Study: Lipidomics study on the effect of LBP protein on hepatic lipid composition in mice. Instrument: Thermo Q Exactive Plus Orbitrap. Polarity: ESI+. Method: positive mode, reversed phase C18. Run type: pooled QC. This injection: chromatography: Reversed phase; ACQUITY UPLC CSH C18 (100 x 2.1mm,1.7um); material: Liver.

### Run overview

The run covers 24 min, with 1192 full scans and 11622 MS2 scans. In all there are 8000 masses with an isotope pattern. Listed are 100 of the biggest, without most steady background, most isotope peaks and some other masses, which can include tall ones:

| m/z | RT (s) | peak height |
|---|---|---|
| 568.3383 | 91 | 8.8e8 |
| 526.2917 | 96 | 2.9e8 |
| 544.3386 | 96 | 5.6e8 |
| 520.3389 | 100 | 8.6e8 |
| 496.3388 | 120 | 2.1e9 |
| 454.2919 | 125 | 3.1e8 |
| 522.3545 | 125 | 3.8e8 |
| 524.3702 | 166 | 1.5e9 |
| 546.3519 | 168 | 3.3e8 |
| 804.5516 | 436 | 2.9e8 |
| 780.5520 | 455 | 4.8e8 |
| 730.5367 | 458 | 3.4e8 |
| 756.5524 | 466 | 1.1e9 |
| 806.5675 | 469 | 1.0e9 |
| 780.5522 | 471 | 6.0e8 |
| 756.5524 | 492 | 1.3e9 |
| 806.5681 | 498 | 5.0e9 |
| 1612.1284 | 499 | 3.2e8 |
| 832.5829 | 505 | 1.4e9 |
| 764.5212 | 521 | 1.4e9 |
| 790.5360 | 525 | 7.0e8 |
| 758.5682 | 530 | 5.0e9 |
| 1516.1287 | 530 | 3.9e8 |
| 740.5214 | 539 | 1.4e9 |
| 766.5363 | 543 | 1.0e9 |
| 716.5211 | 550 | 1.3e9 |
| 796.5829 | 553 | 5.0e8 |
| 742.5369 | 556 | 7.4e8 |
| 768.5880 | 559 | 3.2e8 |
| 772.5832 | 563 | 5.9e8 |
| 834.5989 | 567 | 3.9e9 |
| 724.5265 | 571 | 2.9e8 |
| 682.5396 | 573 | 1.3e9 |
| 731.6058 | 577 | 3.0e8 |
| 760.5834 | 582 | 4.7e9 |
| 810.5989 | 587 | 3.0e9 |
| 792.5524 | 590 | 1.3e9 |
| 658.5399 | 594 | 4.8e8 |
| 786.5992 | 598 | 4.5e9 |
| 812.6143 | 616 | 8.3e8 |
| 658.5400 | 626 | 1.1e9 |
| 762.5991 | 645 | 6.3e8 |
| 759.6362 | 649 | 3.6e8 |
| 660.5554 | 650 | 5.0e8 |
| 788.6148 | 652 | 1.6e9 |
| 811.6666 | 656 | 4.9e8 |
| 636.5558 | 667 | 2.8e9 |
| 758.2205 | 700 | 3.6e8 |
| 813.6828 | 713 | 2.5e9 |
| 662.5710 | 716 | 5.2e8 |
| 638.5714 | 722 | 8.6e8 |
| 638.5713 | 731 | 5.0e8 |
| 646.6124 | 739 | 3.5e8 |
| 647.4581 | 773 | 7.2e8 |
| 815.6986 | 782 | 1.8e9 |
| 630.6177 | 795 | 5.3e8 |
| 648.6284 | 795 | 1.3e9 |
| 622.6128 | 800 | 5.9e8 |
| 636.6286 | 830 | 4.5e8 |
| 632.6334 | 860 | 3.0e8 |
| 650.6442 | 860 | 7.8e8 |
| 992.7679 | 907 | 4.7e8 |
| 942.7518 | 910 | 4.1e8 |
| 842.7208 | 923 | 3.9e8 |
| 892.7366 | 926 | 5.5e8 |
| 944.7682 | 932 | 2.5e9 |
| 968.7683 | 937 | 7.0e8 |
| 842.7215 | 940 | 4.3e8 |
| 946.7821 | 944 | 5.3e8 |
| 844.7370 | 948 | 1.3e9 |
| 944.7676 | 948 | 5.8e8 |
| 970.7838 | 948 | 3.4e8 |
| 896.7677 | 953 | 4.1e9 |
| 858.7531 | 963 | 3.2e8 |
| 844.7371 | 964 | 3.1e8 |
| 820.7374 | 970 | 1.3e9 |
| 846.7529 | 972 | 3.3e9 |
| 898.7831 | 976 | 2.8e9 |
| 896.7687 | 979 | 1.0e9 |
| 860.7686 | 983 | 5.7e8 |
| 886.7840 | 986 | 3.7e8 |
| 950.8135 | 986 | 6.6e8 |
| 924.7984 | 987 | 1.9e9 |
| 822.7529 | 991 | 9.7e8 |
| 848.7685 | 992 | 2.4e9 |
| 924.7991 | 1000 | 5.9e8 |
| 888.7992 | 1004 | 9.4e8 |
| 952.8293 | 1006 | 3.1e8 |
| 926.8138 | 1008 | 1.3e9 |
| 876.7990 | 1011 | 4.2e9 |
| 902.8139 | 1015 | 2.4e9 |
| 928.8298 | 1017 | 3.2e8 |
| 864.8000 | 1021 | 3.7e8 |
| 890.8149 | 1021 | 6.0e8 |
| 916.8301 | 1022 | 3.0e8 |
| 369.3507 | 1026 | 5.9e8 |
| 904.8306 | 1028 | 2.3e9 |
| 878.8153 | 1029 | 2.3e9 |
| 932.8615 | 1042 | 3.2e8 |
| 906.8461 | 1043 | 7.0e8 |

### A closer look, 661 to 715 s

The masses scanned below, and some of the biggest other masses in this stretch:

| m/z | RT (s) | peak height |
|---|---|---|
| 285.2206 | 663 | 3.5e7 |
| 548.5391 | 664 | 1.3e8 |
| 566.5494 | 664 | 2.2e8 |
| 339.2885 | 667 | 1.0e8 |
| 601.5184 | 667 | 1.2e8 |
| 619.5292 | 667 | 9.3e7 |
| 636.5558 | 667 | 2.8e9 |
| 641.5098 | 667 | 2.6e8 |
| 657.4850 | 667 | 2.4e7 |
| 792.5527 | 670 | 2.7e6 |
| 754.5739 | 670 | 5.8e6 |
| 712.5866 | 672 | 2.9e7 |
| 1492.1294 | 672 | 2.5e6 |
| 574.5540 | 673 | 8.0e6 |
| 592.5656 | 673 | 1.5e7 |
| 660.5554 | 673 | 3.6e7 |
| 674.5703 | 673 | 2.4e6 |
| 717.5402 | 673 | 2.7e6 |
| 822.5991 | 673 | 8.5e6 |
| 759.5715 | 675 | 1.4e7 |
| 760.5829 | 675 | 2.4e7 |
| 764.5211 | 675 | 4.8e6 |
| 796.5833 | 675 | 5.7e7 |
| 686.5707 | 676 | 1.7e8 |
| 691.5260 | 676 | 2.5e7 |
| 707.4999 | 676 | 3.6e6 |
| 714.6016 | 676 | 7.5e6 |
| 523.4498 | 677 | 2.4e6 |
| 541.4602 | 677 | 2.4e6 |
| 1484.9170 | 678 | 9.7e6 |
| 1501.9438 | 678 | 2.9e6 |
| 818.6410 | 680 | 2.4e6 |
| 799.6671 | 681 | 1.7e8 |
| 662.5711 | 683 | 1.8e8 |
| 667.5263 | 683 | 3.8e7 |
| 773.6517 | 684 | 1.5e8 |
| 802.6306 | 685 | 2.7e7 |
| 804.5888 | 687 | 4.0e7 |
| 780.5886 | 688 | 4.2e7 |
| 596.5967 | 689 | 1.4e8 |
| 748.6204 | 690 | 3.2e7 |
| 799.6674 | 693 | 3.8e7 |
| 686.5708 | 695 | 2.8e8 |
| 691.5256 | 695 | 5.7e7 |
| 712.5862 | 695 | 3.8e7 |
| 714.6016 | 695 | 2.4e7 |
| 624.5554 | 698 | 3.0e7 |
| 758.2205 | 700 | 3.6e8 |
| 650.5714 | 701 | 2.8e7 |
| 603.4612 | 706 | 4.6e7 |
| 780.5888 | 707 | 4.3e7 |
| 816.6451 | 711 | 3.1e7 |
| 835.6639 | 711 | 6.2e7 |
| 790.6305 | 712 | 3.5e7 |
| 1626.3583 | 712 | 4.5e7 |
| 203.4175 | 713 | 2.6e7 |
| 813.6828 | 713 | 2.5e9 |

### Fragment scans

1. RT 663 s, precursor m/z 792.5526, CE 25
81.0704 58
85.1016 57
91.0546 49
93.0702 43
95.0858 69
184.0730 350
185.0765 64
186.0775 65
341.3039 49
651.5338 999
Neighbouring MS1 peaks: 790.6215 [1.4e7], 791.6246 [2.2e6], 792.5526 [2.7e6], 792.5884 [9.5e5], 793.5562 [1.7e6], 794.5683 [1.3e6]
Ion formula C45H79NO8P+; adduct and structure open.

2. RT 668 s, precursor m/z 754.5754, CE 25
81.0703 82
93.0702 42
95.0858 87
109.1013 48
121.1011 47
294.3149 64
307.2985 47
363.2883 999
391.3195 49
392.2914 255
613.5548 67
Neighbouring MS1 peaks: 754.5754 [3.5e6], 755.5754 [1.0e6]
Ion formula C43H81NO7P+; adduct and structure open.

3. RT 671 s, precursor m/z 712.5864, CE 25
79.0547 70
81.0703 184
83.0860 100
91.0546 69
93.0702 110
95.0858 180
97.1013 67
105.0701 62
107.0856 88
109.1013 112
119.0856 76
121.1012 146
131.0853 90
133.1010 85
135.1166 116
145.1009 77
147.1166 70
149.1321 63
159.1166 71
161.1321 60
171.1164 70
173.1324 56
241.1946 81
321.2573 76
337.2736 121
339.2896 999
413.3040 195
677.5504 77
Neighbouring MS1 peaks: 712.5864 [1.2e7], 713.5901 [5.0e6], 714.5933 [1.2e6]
Lipid: DG 18:1_24:6 (C45H74O5, [M+NH4]+). Chain lengths come from the fragments; sn-positions and double-bond positions are open.
Peaks: 79.0547 C6H7+; 81.0703 C6H9+; 83.0860 C6H11+; 91.0546 C7H7+; 93.0702 C7H9+; 95.0858 C7H11+; 97.1013 C7H13+; 105.0701 C8H9+; 107.0856 C8H11+; 109.1013 C8H13+; 119.0856 C9H11+; 121.1012 C9H13+; 131.0853 C10H11+; 133.1010 C10H13+; 135.1166 C10H15+; 145.1009 C11H13+; 147.1166 C11H15+; 149.1321 C11H17+; 159.1166 C12H15+; 161.1321 C12H17+; 171.1164 C13H15+; 173.1324 C13H17+; 241.1946 C18H25+; 321.2573 C24H33+; 337.2736 C21H37O3+; 339.2896 C21H39O3+; 413.3040 C27H41O3+; 677.5504 C45H73O4+ loss of H2O + NH3

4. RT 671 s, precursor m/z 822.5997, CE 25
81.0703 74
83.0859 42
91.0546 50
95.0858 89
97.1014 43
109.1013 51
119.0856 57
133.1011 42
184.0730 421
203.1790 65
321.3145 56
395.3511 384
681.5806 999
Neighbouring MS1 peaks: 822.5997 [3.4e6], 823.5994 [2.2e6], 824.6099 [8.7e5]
Ion formula C47H85NO8P+; adduct and structure open.

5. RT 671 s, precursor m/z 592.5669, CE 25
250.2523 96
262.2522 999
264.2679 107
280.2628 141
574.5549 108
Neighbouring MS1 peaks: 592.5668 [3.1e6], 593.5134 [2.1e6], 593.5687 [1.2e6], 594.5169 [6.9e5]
Likely the lipid Cer 38:2;O2 (C38H73NO3, [M+H]+).
Peaks: 250.2523 C17H32N+; 262.2522 C18H32N+; 264.2679 C18H34N+; 280.2628 C18H34NO+; 574.5549 C38H72NO2+ loss of H2O

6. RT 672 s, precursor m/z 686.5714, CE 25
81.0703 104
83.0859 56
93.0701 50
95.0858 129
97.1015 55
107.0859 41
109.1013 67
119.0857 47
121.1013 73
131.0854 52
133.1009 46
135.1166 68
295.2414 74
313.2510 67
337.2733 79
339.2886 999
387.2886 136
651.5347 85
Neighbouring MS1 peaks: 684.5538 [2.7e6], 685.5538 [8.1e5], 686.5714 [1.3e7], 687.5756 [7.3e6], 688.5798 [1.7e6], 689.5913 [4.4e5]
Level 3: DG 18:1_22:5 | C43H72O5 | [M+NH4]+.
Peaks: 81.0703 C6H9+; 83.0859 C6H11+; 93.0701 C7H9+; 95.0858 C7H11+; 97.1015 C7H13+; 107.0859 C8H11+; 109.1013 C8H13+; 119.0857 C9H11+; 121.1013 C9H13+; 131.0854 C10H11+; 133.1009 C10H13+; 135.1166 C10H15+; 295.2414 C22H31+; 337.2733 C21H37O3+; 339.2886 C21H39O3+; 387.2886 C25H39O3+; 651.5347 C43H71O4+ loss of H2O + NH3

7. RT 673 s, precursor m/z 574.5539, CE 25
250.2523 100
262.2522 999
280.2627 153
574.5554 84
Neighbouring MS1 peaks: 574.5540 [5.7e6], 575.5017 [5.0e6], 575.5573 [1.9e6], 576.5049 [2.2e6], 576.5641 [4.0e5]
Elutes with scan 5, and together they fit one molecule, C38H73NO3, as [M+H]+ there and [M+H-H2O]+ here. So this ion is probably C38H72NO2+.

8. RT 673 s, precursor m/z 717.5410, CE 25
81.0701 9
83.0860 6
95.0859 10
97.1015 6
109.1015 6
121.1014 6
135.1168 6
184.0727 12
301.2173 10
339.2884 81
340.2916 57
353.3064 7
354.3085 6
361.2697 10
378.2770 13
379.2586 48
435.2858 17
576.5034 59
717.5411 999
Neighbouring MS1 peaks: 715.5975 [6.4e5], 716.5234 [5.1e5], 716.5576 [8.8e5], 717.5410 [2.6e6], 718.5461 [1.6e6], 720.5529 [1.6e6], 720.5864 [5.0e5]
Elutes with scan 3, and the two masses fit one molecule, C45H74O5, as [M+NH4]+ there and [M+Na]+ here. So this ion is probably C45H74NaO5+.

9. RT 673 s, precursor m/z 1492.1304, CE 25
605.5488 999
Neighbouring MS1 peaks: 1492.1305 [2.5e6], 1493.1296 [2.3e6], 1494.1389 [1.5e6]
Tentative composition C82H161N2O16P2+. Another ion of the same compound would help confirm this. Much of the strong signal is not assigned to this ion.

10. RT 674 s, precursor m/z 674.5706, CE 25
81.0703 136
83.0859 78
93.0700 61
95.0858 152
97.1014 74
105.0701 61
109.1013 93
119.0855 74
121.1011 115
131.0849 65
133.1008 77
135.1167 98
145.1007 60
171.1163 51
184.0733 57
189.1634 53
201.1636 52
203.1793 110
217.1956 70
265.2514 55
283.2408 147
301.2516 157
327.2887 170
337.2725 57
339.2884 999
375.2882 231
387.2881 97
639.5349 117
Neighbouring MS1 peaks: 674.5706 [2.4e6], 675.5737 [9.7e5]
[M+NH4]+ of DG 39:5, C42H72O5 (rule-based lipid annotation).
Peaks: 81.0703 C6H9+; 83.0859 C6H11+; 93.0700 C7H9+; 95.0858 C7H11+; 97.1014 C7H13+; 105.0701 C8H9+; 109.1013 C8H13+; 119.0855 C9H11+; 121.1011 C9H13+; 131.0849 C10H11+; 133.1008 C10H13+; 135.1167 C10H15+; 145.1007 C11H13+; 171.1163 C13H15+; 189.1634 C14H21+; 201.1636 C15H21+; 203.1793 C15H23+; 217.1956 C16H25+; 327.2887 C20H39O3+; 639.5349 C42H71O4+ loss of H2O + NH3

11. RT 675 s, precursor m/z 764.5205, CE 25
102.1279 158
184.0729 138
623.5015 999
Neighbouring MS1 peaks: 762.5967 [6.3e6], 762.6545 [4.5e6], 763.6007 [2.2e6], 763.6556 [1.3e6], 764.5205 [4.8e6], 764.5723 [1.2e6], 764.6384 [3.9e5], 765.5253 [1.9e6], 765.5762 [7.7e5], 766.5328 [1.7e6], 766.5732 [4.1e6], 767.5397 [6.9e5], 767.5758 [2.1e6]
Ion formula C43H75NO8P+; adduct and structure open.

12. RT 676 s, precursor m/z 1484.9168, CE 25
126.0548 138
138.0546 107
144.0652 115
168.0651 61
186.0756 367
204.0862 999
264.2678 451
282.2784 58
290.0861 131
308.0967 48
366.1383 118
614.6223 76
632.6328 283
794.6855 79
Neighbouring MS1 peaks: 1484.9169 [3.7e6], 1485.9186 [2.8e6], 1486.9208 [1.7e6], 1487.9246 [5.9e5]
Tentatively CCCCCCCCCCCCCC=CC(O)C(COC1OC(CO)C(OC2OC(CO)C(OC3OC(CO)C(O)C(O)C3NC(C)=O)C(OC3(C(=O)O)CC(O)C(NC(=O)CO)C(C(O)C(O)CO)O3)C2O)C(O)C1O)NC(=O)CCCCCCCCCCCCCCCCCCCCCCC or a related isomer (C73H133N3O27, [M+H]+). Class: Sphingolipids.
Peaks: 126.0548 C6H8NO2+; 138.0546 C7H8NO2+; 144.0652 C6H10NO3+; 168.0651 C8H10NO3+; 186.0756 C8H12NO4+; 204.0862 C8H14NO5+; 282.2784 C18H36NO+; 366.1383 C24H18N2O2+•

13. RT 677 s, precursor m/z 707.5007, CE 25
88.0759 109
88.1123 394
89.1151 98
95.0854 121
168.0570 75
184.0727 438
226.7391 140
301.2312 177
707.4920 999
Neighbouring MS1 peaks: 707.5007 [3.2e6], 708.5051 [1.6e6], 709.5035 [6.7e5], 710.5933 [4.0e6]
Elutes with scan 6, and the two masses fit one molecule, C43H72O5, as [M+NH4]+ there and [M+K]+ here. Going by this scan only: By mass alone: 95.0854 C7H11+, 88.1123 C5H14N+, 88.0759 C4H10NO+.

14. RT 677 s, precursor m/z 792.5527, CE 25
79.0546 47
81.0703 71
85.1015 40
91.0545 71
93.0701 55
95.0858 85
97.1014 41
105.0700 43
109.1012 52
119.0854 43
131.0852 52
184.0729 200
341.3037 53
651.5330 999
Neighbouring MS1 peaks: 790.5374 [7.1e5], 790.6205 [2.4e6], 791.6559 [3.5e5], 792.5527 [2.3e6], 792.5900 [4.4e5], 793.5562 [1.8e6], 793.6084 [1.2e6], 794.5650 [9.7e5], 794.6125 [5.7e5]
Ion formula C45H79NO8P+; adduct and structure open.

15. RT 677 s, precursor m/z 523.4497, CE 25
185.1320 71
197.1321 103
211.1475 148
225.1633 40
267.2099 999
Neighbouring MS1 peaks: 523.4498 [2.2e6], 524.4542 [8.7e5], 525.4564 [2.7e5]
Ion formula C36H59O2+; adduct and structure open.

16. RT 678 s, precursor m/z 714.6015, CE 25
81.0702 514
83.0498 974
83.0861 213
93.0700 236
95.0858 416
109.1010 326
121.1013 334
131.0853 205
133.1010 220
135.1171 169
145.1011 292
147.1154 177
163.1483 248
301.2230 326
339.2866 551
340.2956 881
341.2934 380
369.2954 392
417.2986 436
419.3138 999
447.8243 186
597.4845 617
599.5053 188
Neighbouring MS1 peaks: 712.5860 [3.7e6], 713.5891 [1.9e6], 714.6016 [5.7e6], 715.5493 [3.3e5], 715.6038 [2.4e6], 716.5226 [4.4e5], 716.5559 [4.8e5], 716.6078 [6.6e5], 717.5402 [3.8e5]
By mass alone: 163.1483 C12H19+, 145.1011 C11H13+, 135.1171 C10H15+, 133.1010 C10H13+, 131.0853 C10H11+, 121.1013 C9H13+, 109.1010 C8H13+, 95.0858 C7H11+, 93.0700 C7H9+, 83.0861 C6H11+, 83.0498 C5H7O+, 81.0702 C6H9+.

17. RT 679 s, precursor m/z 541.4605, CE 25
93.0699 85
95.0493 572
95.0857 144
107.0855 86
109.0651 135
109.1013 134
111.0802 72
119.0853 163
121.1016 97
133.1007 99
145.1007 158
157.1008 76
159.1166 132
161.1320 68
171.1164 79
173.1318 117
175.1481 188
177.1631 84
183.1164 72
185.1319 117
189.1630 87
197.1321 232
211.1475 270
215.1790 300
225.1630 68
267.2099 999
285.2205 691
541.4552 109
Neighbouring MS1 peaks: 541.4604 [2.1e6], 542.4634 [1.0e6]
Ion formula C36H61O3+; adduct and structure open.
Peaks: 93.0699 C7H9+; 95.0493 C6H7O+; 95.0857 C7H11+; 107.0855 C8H11+; 109.0651 C7H9O+; 109.1013 C8H13+; 111.0802 C7H11O+; 119.0853 C9H11+; 121.1016 C9H13+; 133.1007 C10H13+; 145.1007 C11H13+; 157.1008 C12H13+; 159.1166 C12H15+; 161.1320 C12H17+; 171.1164 C13H15+; 175.1481 C13H19+; 183.1164 C14H15+; 185.1319 C14H17+; 197.1321 C15H17+; 215.1790 C16H23+
Chance of each structure for C36H60O3 [M+H]+: CCCCCCCCCCCCCCCC(=O)OCC=C(C)C=CC=C(C)C=CC12OC1(C)CCCC2(C)C: 10%; other: 90%

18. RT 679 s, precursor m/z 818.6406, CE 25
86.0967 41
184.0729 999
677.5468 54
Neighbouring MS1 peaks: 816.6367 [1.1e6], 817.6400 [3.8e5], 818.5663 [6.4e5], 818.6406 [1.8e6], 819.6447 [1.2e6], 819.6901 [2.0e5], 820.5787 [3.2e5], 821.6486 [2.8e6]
Tentative composition C47H90NNaO6P+. Another ion of the same compound would help confirm this.
Peaks: 86.0967 C5H12N+

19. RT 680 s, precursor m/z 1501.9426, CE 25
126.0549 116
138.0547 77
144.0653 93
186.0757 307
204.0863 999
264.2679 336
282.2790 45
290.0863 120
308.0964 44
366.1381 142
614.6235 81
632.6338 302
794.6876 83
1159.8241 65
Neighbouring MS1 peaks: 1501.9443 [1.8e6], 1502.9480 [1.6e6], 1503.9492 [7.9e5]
Elutes with scan 12, and the two masses fit one molecule, C73H133N3O27, as [M+H]+ there and [M+NH4]+ here. So this ion is probably C73H137N4O27+.
Peaks: 126.0549 C6H8NO2+; 138.0547 C7H8NO2+; 144.0653 C6H10NO3+; 186.0757 C8H12NO4+; 204.0863 C8H14NO5+; 264.2679 C18H34N+; 282.2790 C18H36NO+; 1159.8241 C62H115N2O17+

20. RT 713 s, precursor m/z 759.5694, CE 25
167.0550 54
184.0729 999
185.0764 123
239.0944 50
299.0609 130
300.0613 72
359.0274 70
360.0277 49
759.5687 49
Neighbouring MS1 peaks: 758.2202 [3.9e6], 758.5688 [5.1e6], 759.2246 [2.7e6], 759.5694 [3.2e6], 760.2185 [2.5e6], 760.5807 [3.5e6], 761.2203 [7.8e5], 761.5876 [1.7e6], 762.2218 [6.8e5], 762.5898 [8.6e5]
Likely the lipid PC 34:2 (C42H80NO8P, [M+H]+). What was isolated is the M+1 isotope of that ion.

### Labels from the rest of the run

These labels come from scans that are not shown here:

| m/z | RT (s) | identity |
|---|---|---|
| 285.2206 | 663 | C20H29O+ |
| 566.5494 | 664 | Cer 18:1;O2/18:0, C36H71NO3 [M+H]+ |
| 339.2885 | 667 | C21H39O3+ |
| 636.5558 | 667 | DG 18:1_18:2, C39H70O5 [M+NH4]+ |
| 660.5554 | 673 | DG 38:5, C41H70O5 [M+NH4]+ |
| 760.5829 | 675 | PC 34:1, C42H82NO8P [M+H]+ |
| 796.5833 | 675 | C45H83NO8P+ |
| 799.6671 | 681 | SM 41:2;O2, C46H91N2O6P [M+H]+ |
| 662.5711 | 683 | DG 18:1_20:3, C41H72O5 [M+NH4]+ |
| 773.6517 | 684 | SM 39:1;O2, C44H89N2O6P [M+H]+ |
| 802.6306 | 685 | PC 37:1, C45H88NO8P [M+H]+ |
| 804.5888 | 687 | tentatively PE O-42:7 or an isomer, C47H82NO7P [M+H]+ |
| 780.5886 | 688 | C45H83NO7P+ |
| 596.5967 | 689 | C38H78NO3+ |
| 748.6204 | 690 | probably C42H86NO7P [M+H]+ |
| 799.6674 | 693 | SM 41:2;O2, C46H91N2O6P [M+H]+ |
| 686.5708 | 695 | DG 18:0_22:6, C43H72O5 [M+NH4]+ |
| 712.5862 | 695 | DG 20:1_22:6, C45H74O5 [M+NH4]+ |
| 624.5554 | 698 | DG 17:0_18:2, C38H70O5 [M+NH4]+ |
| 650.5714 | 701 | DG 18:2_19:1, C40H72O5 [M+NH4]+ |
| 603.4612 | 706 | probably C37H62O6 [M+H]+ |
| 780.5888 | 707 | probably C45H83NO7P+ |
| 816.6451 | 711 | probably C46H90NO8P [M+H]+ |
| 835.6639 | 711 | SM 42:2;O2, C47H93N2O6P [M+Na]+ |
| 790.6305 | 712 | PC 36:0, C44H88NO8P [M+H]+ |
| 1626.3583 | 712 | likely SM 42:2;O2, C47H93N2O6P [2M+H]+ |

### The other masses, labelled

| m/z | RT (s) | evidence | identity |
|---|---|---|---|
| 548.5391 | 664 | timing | probably [M+H-H2O]+ of the molecule that gives 566.5494 (Cer 18:1;O2/18:0) |
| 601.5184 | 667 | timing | probably [M+H-H2O]+ of the molecule that gives 636.5558 (DG 18:1_18:2) |
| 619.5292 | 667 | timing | probably [M+H]+ of the molecule that gives 636.5558 (DG 18:1_18:2) |
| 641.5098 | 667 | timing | probably [M+Na]+ of the molecule that gives 636.5558 (DG 18:1_18:2) |
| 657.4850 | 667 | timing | probably [M+K]+ of the molecule that gives 636.5558 (DG 18:1_18:2) |
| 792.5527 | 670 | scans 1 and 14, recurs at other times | probably C45H79NO8P+ (perhaps background, or a peak's tail) |
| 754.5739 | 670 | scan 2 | probably C43H81NO7P+ |
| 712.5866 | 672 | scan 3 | DG 18:1_24:6, C45H74O5 [M+NH4]+ |
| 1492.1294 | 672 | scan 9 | tentatively C82H161N2O16P2+ (the spectrum may be mixed) |
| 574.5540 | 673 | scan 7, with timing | probably [M+H-H2O]+ of the molecule that gives 592.5656 (likely Cer 38:2;O2) |
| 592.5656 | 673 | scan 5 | likely Cer 38:2;O2, C38H73NO3 [M+H]+ |
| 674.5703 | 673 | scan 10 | DG 39:5, C42H72O5 [M+NH4]+ |
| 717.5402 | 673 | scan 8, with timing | probably [M+Na]+ of the molecule that gives 712.5866 (DG 18:1_24:6) |
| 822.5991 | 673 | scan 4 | probably C47H85NO8P+ |
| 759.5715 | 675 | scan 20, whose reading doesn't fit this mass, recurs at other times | unlabelled (perhaps background, or a peak's tail) |
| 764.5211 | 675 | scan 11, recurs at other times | probably C43H75NO8P+ (perhaps background, or a peak's tail) |
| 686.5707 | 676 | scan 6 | DG 18:1_22:5, C43H72O5 [M+NH4]+ |
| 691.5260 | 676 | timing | probably [M+Na]+ of the molecule that gives 686.5707 (DG 18:1_22:5) |
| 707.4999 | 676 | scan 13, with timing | probably [M+K]+ of the molecule that gives 686.5707 (DG 18:1_22:5) |
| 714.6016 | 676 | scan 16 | unlabelled |
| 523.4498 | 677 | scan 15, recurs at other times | probably C36H59O2+ (perhaps background, or a peak's tail) |
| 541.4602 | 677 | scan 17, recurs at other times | C36H61O3+ (perhaps background, or a peak's tail) |
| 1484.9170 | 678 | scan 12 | tentatively CCCCCCCCCCCCCC=CC(O)C(COC1OC(CO)C(OC2OC(CO)C(OC3OC(CO)C(O)C(O)C3NC(C)=O)C(OC3(C(=O)O)CC(O)C(NC(=O)CO)C(C(O)C(O)CO)O3)C2O)C(O)C1O)NC(=O)CCCCCCCCCCCCCCCCCCCCCCC or an isomer, C73H133N3O27 [M+H]+ |
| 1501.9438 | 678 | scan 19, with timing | probably [M+NH4]+ of the molecule that gives 1484.9170 (C73H133N3O27) |
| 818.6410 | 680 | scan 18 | tentatively C47H90NNaO6P+ |
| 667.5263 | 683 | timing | probably [M+Na]+ of the molecule that gives 662.5711 (DG 18:1_20:3) |
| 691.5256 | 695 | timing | probably [M+Na]+ of the molecule that gives 686.5708 (DG 18:0_22:6) |
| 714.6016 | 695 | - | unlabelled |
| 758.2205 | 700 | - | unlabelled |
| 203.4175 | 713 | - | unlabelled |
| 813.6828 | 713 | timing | probably [M+H]+ of the molecule that gives 1626.3583 (likely SM 42:2;O2) |

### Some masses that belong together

- At 664 s, 2 masses probably come from one molecule, Cer 18:1;O2/18:0 (C36H71NO3): 566.5494 [M+H]+ and 548.5391 [M+H-H2O]+.
- At 667 s, 5 masses probably come from one molecule, DG 18:1_18:2 (C39H70O5): 636.5558 [M+NH4]+, 619.5292 [M+H]+, 641.5098 [M+Na]+, 657.4850 [M+K]+ and 601.5184 [M+H-H2O]+.
- At 672 s, 2 masses probably come from one molecule, DG 18:1_24:6 (C45H74O5): 712.5866 [M+NH4]+ and 717.5402 [M+Na]+.
- At 673 s, 2 masses probably come from one molecule, likely Cer 38:2;O2 (C38H73NO3): 592.5656 [M+H]+ and 574.5540 [M+H-H2O]+.
- At 676 s, 3 masses probably come from one molecule, DG 18:1_22:5 (C43H72O5): 686.5707 [M+NH4]+, 691.5260 [M+Na]+ and 707.4999 [M+K]+.
- At 678 s, 2 masses probably come from one molecule, tentatively CCCCCCCCCCCCCC=CC(O)C(COC1OC(CO)C(OC2OC(CO)C(OC3OC(CO)C(O)C(O)C3NC(C)=O)C(OC3(C(=O)O)CC(O)C(NC(=O)CO)C(C(O)C(O)CO)O3)C2O)C(O)C1O)NC(=O)CCCCCCCCCCCCCCCCCCCCCCC or an isomer (C73H133N3O27): 1484.9170 [M+H]+ and 1501.9438 [M+NH4]+.
- At 683 s, 2 masses probably come from one molecule, DG 18:1_20:3 (C41H72O5): 662.5711 [M+NH4]+ and 667.5263 [M+Na]+.
- At 695 s, 2 masses probably come from one molecule, DG 18:0_22:6 (C43H72O5): 686.5708 [M+NH4]+ and 691.5256 [M+Na]+.
- At 712 s, 2 masses probably come from one molecule, likely SM 42:2;O2 (C47H93N2O6P): 1626.3583 [2M+H]+ and 813.6828 [M+H]+.